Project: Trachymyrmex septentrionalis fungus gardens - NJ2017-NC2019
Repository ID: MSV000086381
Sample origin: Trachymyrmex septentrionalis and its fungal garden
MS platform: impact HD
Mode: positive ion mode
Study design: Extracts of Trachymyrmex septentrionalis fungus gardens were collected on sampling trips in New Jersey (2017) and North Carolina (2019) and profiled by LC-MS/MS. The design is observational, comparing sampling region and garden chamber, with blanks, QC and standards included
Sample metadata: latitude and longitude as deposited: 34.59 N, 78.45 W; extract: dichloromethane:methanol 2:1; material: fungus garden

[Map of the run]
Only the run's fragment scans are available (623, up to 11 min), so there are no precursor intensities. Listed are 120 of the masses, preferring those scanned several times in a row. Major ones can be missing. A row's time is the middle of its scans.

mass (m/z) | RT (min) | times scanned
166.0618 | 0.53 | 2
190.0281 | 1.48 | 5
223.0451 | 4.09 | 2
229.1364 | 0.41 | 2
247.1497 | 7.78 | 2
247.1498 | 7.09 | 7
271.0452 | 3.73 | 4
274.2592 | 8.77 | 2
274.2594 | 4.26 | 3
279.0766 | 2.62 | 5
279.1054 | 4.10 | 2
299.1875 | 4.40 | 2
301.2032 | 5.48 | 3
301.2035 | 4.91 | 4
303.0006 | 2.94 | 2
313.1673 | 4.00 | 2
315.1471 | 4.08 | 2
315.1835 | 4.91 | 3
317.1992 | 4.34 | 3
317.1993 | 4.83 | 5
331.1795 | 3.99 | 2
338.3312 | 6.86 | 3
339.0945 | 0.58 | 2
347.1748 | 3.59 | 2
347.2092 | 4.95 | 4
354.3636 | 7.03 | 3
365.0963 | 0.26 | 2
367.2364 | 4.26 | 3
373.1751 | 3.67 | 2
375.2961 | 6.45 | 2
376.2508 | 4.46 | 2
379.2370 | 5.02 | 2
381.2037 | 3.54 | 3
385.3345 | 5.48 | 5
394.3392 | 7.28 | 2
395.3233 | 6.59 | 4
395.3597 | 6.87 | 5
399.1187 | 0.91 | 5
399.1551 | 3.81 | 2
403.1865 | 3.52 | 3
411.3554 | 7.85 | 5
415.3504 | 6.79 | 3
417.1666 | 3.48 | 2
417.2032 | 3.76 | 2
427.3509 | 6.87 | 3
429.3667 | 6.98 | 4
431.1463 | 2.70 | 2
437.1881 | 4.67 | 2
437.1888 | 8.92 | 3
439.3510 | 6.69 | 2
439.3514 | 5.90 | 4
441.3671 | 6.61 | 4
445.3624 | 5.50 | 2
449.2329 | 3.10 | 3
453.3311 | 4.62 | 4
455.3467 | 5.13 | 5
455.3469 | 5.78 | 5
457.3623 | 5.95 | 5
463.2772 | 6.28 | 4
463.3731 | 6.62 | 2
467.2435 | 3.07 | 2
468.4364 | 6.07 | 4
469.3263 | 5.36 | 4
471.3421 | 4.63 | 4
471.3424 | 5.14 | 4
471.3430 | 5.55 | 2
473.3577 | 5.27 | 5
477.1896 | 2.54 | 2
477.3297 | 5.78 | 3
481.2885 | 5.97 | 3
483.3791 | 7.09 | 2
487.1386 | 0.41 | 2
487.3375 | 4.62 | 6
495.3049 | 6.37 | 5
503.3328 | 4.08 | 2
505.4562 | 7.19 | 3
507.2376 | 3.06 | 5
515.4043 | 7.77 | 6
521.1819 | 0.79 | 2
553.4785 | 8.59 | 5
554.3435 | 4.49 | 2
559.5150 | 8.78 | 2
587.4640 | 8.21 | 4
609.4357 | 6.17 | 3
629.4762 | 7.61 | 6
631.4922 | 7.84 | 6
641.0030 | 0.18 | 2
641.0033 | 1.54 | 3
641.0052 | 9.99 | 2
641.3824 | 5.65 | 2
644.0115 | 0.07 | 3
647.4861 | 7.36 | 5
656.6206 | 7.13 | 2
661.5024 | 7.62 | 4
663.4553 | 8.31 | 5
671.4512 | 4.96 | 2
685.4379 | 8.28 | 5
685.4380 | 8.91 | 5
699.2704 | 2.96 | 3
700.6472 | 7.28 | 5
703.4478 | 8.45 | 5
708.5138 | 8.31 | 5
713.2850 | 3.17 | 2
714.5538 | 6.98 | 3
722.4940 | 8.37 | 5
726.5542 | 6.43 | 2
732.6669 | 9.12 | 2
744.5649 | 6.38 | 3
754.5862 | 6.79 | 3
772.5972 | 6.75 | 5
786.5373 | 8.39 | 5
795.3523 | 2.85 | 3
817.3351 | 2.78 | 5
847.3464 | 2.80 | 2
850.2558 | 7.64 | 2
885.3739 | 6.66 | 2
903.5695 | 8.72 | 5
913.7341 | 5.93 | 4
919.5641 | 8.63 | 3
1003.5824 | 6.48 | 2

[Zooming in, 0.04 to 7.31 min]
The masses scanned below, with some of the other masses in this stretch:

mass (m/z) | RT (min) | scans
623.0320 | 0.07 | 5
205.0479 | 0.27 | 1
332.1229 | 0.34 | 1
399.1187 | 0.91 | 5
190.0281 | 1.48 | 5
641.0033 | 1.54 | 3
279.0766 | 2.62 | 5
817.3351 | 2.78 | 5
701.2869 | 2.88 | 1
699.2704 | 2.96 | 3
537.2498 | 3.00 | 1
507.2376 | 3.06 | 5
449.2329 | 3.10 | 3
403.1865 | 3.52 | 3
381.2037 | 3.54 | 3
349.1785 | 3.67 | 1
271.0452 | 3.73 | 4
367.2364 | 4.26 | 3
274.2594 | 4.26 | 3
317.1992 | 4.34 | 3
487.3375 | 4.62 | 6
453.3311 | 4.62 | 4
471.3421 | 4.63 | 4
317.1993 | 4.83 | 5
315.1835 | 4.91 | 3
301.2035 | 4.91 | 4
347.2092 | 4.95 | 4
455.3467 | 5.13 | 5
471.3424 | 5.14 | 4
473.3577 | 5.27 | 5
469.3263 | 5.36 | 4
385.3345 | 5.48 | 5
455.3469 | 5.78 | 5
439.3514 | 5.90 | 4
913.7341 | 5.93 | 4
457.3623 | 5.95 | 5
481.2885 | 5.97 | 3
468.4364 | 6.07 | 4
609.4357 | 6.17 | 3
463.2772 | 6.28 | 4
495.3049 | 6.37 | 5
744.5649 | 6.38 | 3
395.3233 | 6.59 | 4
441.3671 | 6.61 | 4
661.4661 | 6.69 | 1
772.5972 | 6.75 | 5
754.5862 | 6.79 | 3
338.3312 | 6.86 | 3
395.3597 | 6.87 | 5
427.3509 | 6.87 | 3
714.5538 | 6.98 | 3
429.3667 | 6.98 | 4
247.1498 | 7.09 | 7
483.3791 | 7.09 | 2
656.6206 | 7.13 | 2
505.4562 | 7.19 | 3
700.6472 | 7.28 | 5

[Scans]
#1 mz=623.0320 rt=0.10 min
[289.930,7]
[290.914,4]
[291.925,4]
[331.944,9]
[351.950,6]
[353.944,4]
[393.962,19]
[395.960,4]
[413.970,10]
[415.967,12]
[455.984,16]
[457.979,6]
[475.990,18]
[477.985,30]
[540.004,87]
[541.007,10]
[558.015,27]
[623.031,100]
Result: Formula only (level 4): C20H12FN8O13P, [M+H]+.
Peak formulas, by exact mass: m/z 290.914 C2N2O13P+; m/z 351.950 C9H4FNO11P+; m/z 623.031 C20H13FN8O13P+ precursor

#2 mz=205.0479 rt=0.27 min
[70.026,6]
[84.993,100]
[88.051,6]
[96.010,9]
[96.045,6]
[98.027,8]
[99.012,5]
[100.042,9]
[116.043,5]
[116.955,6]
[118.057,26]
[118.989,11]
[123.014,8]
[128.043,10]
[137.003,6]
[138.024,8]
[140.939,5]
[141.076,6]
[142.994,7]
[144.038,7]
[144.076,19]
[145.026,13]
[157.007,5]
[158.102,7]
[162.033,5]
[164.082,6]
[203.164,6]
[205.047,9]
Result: Losses from the precursor: C2H4O2 to 145.026. Fragments with one fitting formula: 96.045 C5H6NO+. No confident formula. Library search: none.

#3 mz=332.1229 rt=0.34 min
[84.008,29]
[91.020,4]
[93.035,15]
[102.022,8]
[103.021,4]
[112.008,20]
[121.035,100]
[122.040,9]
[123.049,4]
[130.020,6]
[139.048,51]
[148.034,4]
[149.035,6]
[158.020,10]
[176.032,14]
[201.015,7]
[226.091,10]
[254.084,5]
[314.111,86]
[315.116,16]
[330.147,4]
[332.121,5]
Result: Losses from the precursor: H2O to 314.111. Fragments with one fitting formula: 84.008 C3H2NO2+. No confident formula. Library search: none.

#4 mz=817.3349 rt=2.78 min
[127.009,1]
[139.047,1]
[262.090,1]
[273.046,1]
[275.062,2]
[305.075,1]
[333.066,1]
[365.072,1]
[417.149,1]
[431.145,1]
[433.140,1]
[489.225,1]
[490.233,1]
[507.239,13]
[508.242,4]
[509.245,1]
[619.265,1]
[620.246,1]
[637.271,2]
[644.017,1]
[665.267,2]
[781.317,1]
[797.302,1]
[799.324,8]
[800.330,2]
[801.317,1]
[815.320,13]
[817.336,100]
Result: Losses from the precursor: H2O to 799.324, C6H12O6 to 637.271. No confident formula. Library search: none.

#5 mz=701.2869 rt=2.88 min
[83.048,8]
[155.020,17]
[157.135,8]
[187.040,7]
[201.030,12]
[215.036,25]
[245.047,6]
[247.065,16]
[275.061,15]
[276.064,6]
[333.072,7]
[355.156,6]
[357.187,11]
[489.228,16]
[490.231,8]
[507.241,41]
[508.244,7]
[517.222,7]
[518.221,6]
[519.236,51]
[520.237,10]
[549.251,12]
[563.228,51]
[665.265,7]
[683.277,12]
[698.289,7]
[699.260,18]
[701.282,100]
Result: Ion C32H39F2N8O8+; neutral C32H38F2N8O8, RDBE 17; structure open.
Peak formulas, by exact mass: m/z 155.020 C4H3N4O3+; m/z 518.221 C25H30F2N5O5+; m/z 665.265 C32H35F2N8O6+ loss of 2 H2O; m/z 683.277 C32H37F2N8O7+ loss of H2O; m/z 701.282 C32H39F2N8O8+ precursor

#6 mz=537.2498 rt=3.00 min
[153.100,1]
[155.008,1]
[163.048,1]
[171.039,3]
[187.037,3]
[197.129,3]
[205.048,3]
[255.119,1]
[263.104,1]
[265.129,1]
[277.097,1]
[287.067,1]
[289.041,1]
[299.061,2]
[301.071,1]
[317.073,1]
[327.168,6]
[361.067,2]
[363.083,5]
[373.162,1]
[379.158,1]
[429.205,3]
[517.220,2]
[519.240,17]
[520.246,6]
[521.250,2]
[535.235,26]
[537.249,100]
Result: No confident formula. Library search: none.

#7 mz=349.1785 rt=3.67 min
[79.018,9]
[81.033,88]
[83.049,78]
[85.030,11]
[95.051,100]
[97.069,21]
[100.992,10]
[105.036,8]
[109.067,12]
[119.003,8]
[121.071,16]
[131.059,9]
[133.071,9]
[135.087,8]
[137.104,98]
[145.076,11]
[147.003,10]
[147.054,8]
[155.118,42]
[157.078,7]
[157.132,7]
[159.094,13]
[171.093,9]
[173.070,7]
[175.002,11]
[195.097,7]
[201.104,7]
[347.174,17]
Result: Fragments with one fitting formula: 155.118 C8H15N2O+, 145.076 C9H9N2+, 83.049 C5H7O+, 81.033 C5H5O+, 79.018 C5H3O+. No confident formula. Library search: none.

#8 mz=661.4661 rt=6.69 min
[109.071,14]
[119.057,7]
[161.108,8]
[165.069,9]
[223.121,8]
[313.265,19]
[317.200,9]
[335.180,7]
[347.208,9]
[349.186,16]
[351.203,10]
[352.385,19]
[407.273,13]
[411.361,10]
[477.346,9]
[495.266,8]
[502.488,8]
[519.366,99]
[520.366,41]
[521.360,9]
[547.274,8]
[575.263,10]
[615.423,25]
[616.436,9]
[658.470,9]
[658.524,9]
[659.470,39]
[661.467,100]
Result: Best ion formula, uncertain: C37H66NaO8+.

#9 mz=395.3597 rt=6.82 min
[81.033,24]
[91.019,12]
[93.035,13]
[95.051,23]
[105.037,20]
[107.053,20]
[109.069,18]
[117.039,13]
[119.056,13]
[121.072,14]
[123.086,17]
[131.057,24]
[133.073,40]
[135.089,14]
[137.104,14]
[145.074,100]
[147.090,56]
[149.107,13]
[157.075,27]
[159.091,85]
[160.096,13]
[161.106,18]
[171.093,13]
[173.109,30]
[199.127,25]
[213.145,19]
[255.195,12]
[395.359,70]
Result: Fragments with one fitting formula: 159.091 C10H11N2+, 149.107 C9H13N2+, 81.033 C5H5O+. Commonly read as 159.091 (tryptophan immonium), though other structures fit. No confident formula. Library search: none.

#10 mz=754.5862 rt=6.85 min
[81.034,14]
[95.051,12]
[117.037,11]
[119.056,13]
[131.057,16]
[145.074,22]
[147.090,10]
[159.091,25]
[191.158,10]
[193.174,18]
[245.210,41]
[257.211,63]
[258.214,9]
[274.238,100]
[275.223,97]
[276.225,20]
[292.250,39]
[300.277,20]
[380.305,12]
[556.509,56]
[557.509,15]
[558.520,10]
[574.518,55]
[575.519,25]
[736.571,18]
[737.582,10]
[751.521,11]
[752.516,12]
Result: Fragments with one fitting formula: 159.091 C10H11N2+, 81.034 C5H5O+. Commonly read as 159.091 (tryptophan immonium), though other structures fit. No confident formula. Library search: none.

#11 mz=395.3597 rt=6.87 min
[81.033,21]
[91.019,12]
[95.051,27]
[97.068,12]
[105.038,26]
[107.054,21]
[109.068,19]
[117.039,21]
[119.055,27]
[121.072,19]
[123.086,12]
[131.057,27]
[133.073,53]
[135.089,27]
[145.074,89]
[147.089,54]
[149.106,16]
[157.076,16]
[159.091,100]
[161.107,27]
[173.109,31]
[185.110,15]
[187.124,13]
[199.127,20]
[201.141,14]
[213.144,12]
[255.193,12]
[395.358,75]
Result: Fragments with one fitting formula: 161.107 C10H13N2+, 159.091 C10H11N2+, 157.076 C10H9N2+, 81.033 C5H5O+. Commonly read as 159.091 (tryptophan immonium), though other structures fit. No confident formula. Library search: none.

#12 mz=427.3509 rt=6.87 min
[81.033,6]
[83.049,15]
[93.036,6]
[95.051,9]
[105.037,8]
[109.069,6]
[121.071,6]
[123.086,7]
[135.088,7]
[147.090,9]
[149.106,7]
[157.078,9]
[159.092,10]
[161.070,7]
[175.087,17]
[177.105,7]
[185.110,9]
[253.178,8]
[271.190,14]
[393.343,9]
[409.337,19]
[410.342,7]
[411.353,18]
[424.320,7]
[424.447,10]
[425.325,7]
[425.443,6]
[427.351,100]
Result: Fragments with one fitting formula: 159.092 C10H11N2+, 83.049 C5H7O+. Commonly read as 159.092 (tryptophan immonium), though other structures fit. No confident formula. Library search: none.

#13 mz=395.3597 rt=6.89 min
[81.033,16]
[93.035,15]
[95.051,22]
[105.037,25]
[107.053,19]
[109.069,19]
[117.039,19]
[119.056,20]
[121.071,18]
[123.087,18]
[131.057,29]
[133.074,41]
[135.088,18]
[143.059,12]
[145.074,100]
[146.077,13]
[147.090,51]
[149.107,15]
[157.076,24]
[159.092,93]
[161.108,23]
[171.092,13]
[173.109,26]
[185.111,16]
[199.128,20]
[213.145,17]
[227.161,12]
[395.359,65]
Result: Fragments with one fitting formula: 161.108 C10H13N2+, 159.092 C10H11N2+, 157.076 C10H9N2+, 81.033 C5H5O+. Commonly read as 159.092 (tryptophan immonium), though other structures fit. No confident formula. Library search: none.

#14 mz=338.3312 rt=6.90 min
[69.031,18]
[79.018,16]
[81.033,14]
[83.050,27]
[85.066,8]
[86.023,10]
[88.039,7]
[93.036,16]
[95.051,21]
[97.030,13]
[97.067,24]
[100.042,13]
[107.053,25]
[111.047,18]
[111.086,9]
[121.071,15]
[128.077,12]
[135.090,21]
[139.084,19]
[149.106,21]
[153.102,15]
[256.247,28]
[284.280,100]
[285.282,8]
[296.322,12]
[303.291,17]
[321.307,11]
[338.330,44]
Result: Fragments with one fitting formula: 83.050 C5H7O+, 79.018 C5H3O+. No confident formula. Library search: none.

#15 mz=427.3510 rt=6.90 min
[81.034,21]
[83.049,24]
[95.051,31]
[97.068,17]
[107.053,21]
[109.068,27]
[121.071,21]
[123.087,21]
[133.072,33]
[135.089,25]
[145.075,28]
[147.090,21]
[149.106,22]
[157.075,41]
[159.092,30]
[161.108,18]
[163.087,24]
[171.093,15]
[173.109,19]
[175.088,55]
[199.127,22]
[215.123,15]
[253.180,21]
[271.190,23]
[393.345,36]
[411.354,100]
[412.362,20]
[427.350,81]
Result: Fragments with one fitting formula: 161.108 C10H13N2+, 159.092 C10H11N2+, 83.049 C5H7O+, 81.034 C5H5O+. Commonly read as 159.092 (tryptophan immonium), though other structures fit. No confident formula. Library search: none.

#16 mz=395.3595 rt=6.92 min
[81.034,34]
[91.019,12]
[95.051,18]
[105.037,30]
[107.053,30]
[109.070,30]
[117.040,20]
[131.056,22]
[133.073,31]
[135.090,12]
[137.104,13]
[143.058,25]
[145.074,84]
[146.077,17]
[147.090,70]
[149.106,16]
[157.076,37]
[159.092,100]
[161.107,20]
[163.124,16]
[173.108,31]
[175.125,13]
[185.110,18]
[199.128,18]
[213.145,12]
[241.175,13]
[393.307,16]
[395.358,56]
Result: Fragments with one fitting formula: 173.108 C11H13N2+, 161.107 C10H13N2+, 159.092 C10H11N2+, 157.076 C10H9N2+, 81.034 C5H5O+. Commonly read as 159.092 (tryptophan immonium), though other structures fit. No confident formula. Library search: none.

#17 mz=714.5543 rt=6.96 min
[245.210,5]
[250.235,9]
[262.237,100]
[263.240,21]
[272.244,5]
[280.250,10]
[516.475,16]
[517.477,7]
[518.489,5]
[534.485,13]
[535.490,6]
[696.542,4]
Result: Tentatively the lipid HexCer 34:2;O3 (C40H75NO9, [M+H]+).
Peak formulas, by exact mass: m/z 262.237 C14H32NO3+; m/z 696.542 C40H74NO8+ loss of H2O

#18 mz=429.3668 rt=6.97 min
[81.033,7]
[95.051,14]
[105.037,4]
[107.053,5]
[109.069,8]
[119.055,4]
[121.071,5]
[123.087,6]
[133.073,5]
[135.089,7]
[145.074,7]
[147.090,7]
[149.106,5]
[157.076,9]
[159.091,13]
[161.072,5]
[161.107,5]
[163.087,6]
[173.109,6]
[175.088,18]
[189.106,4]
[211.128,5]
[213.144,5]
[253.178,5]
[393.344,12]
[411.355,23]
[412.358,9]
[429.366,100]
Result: Losses from the precursor: H2O to 411.355. Fragments with one fitting formula: 161.107 C10H13N2+, 157.076 C10H9N2+, 81.033 C5H5O+. No confident formula. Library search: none.

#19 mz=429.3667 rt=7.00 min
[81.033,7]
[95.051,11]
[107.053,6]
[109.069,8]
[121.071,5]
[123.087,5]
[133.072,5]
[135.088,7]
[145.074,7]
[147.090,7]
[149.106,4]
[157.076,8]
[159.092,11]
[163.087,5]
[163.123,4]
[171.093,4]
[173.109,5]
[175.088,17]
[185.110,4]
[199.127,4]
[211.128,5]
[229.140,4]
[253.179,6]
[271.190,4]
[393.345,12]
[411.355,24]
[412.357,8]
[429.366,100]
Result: Losses from the precursor: H2O to 411.355, 2 H2O to 393.345. Fragments with one fitting formula: 163.123 C10H15N2+, 159.092 C10H11N2+, 157.076 C10H9N2+, 81.033 C5H5O+. Commonly read as 159.092 (tryptophan immonium), though other structures fit. No confident formula. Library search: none.

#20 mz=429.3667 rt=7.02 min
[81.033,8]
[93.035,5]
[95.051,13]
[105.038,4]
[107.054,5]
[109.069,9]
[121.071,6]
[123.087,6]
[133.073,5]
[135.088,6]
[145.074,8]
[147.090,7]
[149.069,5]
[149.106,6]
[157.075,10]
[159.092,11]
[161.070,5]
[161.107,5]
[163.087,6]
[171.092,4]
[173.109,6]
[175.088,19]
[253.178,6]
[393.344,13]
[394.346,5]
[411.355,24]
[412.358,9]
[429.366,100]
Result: Losses from the precursor: H2O to 411.355, 2 H2O to 393.344. Fragments with one fitting formula: 171.092 C11H11N2+, 159.092 C10H11N2+, 81.033 C5H5O+. Commonly read as 159.092 (tryptophan immonium), though other structures fit. No confident formula. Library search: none.

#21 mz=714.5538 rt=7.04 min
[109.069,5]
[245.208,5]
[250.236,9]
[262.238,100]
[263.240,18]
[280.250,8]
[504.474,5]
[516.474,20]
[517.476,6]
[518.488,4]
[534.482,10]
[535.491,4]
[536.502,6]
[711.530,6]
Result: Likely formula C40H75NO9 ([M+H]+, ion C40H76NO9+).
Peak formulas, by exact mass: m/z 262.238 C14H32NO3+; m/z 536.502 C34H66NO3+

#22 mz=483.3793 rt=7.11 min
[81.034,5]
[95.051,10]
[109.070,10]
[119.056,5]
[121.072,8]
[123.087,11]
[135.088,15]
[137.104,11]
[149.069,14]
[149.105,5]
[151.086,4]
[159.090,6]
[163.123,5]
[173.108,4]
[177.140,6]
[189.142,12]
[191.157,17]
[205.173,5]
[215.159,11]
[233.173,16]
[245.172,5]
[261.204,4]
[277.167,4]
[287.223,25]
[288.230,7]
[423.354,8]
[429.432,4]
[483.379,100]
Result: Fragments with one fitting formula: 173.108 C11H13N2+, 163.123 C10H15N2+, 81.034 C5H5O+. No confident formula. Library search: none.

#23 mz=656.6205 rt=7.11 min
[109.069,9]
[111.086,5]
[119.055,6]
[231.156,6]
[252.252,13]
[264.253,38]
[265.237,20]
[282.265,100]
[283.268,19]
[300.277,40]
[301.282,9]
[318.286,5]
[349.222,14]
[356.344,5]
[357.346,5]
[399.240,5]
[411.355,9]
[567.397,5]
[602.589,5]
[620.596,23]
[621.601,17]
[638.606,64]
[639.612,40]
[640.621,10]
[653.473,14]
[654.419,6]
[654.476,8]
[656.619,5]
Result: Best ion formula, uncertain: C40H82NO5+. Some main peaks are unassigned, so the spectrum may be mixed.

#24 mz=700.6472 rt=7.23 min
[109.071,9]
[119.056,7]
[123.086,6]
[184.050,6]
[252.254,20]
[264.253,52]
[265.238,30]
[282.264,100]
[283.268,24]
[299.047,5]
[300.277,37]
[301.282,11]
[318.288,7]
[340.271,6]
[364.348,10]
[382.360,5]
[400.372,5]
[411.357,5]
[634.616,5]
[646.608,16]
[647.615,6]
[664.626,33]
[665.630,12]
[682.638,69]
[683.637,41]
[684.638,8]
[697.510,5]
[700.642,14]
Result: Best ion formula, uncertain: C42H86NO6+. A better scan would help confirm this. Some main peaks are unassigned, so the spectrum may be mixed.

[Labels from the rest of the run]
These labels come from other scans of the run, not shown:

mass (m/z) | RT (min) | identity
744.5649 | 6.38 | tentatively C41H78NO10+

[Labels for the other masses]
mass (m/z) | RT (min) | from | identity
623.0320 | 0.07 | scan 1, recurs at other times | probably C20H12FN8O13P [M+H]+ (perhaps background, or a peak's tail)
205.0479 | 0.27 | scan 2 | unassigned
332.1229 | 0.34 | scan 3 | unassigned
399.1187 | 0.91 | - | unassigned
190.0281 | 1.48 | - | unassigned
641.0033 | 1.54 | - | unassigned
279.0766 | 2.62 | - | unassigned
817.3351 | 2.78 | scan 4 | unassigned
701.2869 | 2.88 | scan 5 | C32H39F2N8O8+
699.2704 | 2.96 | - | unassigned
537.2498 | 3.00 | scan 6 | unassigned
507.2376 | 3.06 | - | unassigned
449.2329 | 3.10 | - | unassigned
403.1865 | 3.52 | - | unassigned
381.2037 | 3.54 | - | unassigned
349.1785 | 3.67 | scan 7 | unassigned
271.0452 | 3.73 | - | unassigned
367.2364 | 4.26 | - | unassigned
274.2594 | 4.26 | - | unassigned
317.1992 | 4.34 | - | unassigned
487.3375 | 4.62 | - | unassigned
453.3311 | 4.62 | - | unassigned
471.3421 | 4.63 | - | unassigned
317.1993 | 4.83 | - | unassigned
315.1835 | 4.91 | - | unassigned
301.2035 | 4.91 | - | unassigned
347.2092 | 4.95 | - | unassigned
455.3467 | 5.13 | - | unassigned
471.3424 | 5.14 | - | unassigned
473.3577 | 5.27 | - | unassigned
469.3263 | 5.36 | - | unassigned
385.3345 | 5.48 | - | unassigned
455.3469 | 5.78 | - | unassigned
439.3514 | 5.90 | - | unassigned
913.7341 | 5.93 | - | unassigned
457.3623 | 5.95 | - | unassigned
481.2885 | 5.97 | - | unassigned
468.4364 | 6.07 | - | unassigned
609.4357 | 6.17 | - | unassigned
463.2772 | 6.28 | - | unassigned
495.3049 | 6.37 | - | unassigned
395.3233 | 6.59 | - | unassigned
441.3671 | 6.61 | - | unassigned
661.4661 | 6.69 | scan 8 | tentatively C37H66NaO8+
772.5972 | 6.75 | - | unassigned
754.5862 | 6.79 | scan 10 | unassigned
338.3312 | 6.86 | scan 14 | unassigned
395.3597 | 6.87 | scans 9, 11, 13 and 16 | unassigned
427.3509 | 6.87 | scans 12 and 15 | unassigned
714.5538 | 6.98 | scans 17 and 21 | tentatively HexCer 34:2;O3, C40H75NO9 [M+H]+
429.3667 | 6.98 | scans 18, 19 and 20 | unassigned
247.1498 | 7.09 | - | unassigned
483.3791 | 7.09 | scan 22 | unassigned
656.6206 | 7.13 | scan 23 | tentatively C40H82NO5+ (the spectrum may be mixed)
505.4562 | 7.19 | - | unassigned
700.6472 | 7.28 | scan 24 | tentatively C42H86NO6+ (the spectrum may be mixed)